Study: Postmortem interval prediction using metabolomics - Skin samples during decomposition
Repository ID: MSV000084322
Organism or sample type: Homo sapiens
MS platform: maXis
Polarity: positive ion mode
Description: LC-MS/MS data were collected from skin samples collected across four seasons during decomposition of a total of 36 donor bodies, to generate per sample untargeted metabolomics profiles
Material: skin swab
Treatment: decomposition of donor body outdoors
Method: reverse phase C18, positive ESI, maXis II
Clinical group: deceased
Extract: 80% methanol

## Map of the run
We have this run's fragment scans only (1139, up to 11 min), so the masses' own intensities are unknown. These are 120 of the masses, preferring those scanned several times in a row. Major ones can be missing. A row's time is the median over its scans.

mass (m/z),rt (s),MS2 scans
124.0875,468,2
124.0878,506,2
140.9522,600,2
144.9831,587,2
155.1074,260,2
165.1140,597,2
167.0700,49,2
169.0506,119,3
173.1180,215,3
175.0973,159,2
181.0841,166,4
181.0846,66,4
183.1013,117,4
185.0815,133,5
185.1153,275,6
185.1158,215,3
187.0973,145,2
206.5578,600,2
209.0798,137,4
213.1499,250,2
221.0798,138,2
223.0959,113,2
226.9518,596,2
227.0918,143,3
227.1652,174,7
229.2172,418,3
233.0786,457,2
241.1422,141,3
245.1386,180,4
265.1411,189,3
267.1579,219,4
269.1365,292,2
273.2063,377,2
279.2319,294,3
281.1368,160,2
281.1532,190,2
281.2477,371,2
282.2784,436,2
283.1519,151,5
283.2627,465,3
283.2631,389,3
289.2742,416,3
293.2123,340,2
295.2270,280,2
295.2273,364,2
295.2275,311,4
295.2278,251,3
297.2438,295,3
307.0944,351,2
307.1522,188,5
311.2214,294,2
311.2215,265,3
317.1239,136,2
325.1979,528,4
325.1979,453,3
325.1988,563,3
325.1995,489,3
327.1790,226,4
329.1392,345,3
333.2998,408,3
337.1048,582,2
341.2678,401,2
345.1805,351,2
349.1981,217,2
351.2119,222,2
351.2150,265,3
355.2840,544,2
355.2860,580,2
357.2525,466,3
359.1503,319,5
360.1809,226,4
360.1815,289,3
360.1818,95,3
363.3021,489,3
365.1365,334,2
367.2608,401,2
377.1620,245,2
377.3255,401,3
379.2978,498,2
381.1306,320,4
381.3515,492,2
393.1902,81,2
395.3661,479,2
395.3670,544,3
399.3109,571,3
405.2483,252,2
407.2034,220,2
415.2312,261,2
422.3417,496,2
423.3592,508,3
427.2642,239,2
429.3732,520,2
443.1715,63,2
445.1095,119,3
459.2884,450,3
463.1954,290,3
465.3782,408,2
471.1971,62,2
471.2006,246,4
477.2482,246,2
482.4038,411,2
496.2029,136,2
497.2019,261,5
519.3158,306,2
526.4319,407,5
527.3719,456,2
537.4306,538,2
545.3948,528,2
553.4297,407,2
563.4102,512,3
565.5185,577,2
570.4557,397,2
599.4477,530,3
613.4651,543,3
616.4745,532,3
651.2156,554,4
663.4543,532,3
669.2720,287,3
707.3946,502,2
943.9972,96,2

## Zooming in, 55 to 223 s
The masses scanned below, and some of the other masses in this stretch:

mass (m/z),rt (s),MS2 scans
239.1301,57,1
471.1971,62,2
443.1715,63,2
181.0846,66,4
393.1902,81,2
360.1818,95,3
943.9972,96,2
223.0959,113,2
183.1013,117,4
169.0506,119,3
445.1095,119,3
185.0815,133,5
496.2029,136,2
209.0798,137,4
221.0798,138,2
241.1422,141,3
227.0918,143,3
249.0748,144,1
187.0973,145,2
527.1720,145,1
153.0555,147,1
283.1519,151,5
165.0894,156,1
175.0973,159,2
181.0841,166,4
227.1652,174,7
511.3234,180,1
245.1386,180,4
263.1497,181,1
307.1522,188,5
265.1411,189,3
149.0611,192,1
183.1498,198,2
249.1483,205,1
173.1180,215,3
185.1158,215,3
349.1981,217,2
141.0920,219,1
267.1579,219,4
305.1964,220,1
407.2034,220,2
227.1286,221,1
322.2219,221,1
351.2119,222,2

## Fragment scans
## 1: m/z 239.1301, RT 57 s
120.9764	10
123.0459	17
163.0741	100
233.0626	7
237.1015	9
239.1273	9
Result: C13H19O4+; most likely C13H18O4 as [M+H]+. No structure assigned. Likely class: Benzene and substituted derivatives. A better scan would help confirm this.
Peak assignments:
m/z 239.1273 C13H19O4+ precursor
m/z 163.0741 C10H11O2+ (loss of C3H8O2)
m/z 123.0459 C7H7O2+
Candidates for C13H18O4 [M+H]+, with the chance of each:
1-(2-hydroxypropoxy)propan-2-yl benzoate, CC(O)COCC(C)OC(=O)c1ccccc1 29%
3-(3-hydroxypropoxy)propyl benzoate, O=C(OCCCOCCCO)c1ccccc1 10%
2-(2-hydroxypropoxy)propyl benzoate, CC(O)COC(C)COC(=O)c1ccccc1 5%
1-(1-hydroxypropan-2-yloxy)propan-2-yl benzoate, CC(CO)OCC(C)OC(=O)c1ccccc1 5%
2-(1-hydroxypropan-2-yloxy)propyl benzoate, CC(CO)OC(C)COC(=O)c1ccccc1 3%
something else 48%

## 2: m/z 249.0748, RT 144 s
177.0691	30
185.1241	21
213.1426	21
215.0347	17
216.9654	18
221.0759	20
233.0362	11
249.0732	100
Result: Tentative composition C11H14NaO5+. Another ion of the same compound would help confirm this.

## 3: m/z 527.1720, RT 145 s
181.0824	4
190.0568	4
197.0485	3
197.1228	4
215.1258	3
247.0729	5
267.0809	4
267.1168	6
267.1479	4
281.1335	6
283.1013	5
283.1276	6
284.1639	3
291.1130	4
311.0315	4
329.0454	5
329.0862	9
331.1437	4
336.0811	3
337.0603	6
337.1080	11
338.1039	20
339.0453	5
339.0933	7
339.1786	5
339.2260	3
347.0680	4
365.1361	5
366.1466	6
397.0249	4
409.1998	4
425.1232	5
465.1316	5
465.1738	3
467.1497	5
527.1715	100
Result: Tentative composition C22H32NaO13+. Another ion of the same compound would help confirm this.
Peak assignments:
m/z 527.1715 C22H32NaO13+ precursor
m/z 467.1497 C20H28NaO11+ (loss of C2H4O2)
m/z 465.1738 C21H30NaO10+ (loss of CH2O3)
m/z 329.0454 C11H14NaO10+
m/z 283.1276 C16H20NaO3+
m/z 283.1013 C10H19O9+
m/z 181.0824 C8H14NaO3+

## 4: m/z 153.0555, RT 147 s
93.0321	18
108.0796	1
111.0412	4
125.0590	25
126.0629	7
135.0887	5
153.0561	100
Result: Vanillin, COc1cc(C=O)ccc1O; C8H8O3, [M+H]+. No standard was run. Likely class: Phenols.
Peak assignments:
m/z 153.0561 C8H9O3+ precursor
m/z 125.0590 C7H9O2+ (loss of CO)
m/z 93.0321 C6H5O+ (loss of C2H4O2)
Candidates for C8H8O3 [M+H]+, with the chance of each:
Vanillin, COc1cc(C=O)ccc1O 94%
something else 6%

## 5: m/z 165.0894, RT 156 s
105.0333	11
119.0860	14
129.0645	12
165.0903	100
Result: C10H13O2+; most likely C10H12O2 as [M+H]+. No structure assigned.
Peak assignments:
m/z 165.0903 C10H13O2+ precursor
m/z 119.0860 C9H11+ (loss of CH2O2)
m/z 105.0333 C7H5O+ (loss of C3H8O)
Candidates for C10H12O2 [M+H]+, with the chance of each:
2-phenylbutyric acid, CCC(C(=O)O)c1ccccc1 12%
something else 88%

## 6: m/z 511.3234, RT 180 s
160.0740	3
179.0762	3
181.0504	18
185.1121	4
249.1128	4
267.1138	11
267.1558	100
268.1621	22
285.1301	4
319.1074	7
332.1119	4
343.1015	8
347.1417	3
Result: Composition C26H48NaO8+; not identified further.
Peak assignments:
m/z 285.1301 C12H22NaO6+
m/z 267.1558 C13H24NaO4+
m/z 181.0504 C9H9O4+

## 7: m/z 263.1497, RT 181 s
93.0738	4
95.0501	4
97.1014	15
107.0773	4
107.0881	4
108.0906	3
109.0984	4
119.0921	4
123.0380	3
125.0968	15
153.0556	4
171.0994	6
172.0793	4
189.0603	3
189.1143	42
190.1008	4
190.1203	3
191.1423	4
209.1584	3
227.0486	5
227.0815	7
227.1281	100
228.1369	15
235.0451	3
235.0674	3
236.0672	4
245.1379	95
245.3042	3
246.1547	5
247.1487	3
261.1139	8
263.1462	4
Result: C12H23O6+; most likely C12H22O6 as [M+H]+. No structure assigned. Likely class: Hydroxy acids and derivatives.
Peak assignments:
m/z 263.1462 C12H23O6+ precursor
m/z 245.1379 C12H21O5+ (loss of H2O)
m/z 227.1281 C12H19O4+ (loss of 2 H2O)
m/z 189.1143 C9H17O4+ (loss of C3H6O2)
m/z 125.0968 C8H13O+
m/z 97.1014 C7H13+

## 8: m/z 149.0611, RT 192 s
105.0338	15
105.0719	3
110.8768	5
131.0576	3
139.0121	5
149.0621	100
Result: Precursor loses CO2 to 105.0719.

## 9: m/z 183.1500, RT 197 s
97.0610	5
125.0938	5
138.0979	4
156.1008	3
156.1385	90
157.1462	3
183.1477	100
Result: C10H19N2O+; most likely C10H18N2O as [M+H]+. No structure assigned.
Peak assignments:
m/z 183.1477 C10H19N2O+ precursor
m/z 156.1385 C9H18NO+ (loss of HCN)

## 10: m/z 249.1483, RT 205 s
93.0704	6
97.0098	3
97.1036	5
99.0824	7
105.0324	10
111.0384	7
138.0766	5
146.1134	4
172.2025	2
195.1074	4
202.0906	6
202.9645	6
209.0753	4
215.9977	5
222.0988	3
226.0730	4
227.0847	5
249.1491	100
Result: Tentative composition C15H21O3+. A better scan would help confirm this.

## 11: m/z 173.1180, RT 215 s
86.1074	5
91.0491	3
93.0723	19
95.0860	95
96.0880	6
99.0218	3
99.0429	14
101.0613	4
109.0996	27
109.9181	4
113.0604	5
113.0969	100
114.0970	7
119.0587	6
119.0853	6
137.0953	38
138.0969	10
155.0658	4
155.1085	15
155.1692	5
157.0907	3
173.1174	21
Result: C9H17O3+; most likely C9H16O3 as [M+H]+. No structure assigned.
Peak assignments:
m/z 173.1174 C9H17O3+ precursor
m/z 155.1085 C9H15O2+ (loss of H2O)
m/z 137.0953 C9H13O+ (loss of 2 H2O)
m/z 119.0853 C9H11+ (loss of 3 H2O)
m/z 113.0969 C7H13O+ (loss of C2H4O2)
m/z 113.0604 C6H9O2+ (loss of C3H8O)
m/z 109.0996 C8H13+ (loss of CH2O2 + H2O)
m/z 101.0613 C5H9O2+ (loss of C4H8O)
m/z 99.0429 C5H7O2+ (loss of C4H10O)
m/z 95.0860 C7H11+ (loss of C2H6O3)

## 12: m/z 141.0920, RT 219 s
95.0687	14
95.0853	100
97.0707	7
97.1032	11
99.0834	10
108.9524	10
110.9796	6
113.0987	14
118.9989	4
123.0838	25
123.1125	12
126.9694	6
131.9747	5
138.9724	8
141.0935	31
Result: Tentative composition C8H13O2+.
Peak assignments:
m/z 95.0853 C7H11+ (loss of CH2O2)

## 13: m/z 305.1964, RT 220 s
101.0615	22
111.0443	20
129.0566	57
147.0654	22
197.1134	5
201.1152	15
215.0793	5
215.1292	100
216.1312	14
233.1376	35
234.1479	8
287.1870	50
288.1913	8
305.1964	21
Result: C15H29O6+; most likely C15H28O6 as [M+H]+. No structure assigned. Likely class: Fatty Acyls.
Peak assignments:
m/z 305.1964 C15H29O6+ precursor
m/z 287.1870 C15H27O5+ (loss of H2O)
m/z 233.1376 C11H21O5+ (loss of C4H8O)
m/z 215.1292 C11H19O4+ (loss of C4H10O2)
m/z 147.0654 C6H11O4+
m/z 111.0443 C6H7O2+
m/z 101.0615 C5H9O2+
Candidates for C15H28O6 [M+H]+, with the chance of each:
CC(C)(CO)COC(=O)CCCCC(=O)OCCCCO (in silico) 9%
O=C(CCCCC(=O)OCCCCCO)OCCCCO (in silico) 6%
something else 85%

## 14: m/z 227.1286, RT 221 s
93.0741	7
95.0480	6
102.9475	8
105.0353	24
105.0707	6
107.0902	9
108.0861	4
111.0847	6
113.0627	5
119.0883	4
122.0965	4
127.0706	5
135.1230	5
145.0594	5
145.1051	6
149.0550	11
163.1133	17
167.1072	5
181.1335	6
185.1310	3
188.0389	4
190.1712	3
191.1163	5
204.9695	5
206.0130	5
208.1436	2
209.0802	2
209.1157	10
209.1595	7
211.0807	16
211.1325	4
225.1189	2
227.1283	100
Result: Composition C12H19O4+; not identified further. A better scan would help confirm this.

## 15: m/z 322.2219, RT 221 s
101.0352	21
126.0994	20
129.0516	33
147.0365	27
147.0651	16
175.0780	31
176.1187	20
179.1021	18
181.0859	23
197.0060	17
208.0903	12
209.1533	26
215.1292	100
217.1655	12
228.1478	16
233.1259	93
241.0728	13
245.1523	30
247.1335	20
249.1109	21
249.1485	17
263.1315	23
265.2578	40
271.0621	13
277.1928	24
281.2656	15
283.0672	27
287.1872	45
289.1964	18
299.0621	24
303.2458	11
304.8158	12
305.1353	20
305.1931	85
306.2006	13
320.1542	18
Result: Appears at about the same time as scan 13, and the two masses fit one molecule, C15H28O6, as [M+H]+ there and [M+NH4]+ here. The ion is then C15H32NO6+.

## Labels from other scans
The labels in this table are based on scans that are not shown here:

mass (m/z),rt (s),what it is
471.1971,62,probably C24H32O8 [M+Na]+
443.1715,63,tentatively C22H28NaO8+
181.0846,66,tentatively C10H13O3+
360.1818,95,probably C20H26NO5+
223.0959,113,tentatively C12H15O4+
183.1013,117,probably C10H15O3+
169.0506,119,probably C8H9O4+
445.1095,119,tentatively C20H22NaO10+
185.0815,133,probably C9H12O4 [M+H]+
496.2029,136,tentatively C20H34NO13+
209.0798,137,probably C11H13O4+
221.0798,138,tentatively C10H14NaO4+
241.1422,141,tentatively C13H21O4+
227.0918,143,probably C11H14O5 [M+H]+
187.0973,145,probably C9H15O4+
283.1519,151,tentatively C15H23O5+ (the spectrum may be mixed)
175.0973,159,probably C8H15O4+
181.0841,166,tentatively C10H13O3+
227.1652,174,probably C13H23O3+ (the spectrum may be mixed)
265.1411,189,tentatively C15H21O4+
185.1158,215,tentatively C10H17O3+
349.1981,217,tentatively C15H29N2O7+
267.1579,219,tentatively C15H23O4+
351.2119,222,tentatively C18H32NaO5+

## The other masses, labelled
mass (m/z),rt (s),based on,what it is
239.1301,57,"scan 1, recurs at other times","probably C13H18O4 [M+H]+ (perhaps background, or a peak's tail)"
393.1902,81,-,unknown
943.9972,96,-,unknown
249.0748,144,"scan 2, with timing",probably [M+Na]+ of the molecule that gives 227.0918 (C11H14O5)
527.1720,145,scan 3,tentatively C22H32NaO13+
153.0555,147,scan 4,"Vanillin, C8H8O3 [M+H]+"
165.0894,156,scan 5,probably C10H12O2 [M+H]+
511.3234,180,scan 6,C26H48NaO8+
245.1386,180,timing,probably [M+H-H2O]+ of the molecule that gives 263.1497 (C12H22O6)
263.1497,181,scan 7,probably C12H22O6 [M+H]+
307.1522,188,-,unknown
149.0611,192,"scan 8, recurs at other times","unknown (perhaps background, or a peak's tail)"
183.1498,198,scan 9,probably C10H18N2O [M+H]+
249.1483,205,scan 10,tentatively C15H21O3+
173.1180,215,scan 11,probably C9H16O3 [M+H]+
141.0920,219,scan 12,tentatively C8H13O2+
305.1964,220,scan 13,probably C15H28O6 [M+H]+
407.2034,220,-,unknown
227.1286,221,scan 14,probably C12H19O4+
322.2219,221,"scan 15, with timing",probably [M+NH4]+ of the molecule that gives 305.1964 (C15H28O6)

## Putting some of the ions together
- At 143 s, 2 masses probably come from one molecule, C11H14O5: 227.0918 [M+H]+ and 249.0748 [M+Na]+.
- At 181 s, 2 masses probably come from one molecule, C12H22O6: 263.1497 [M+H]+ and 245.1386 [M+H-H2O]+.
- At 220 s, 2 masses probably come from one molecule, C15H28O6: 305.1964 [M+H]+ and 322.2219 [M+NH4]+.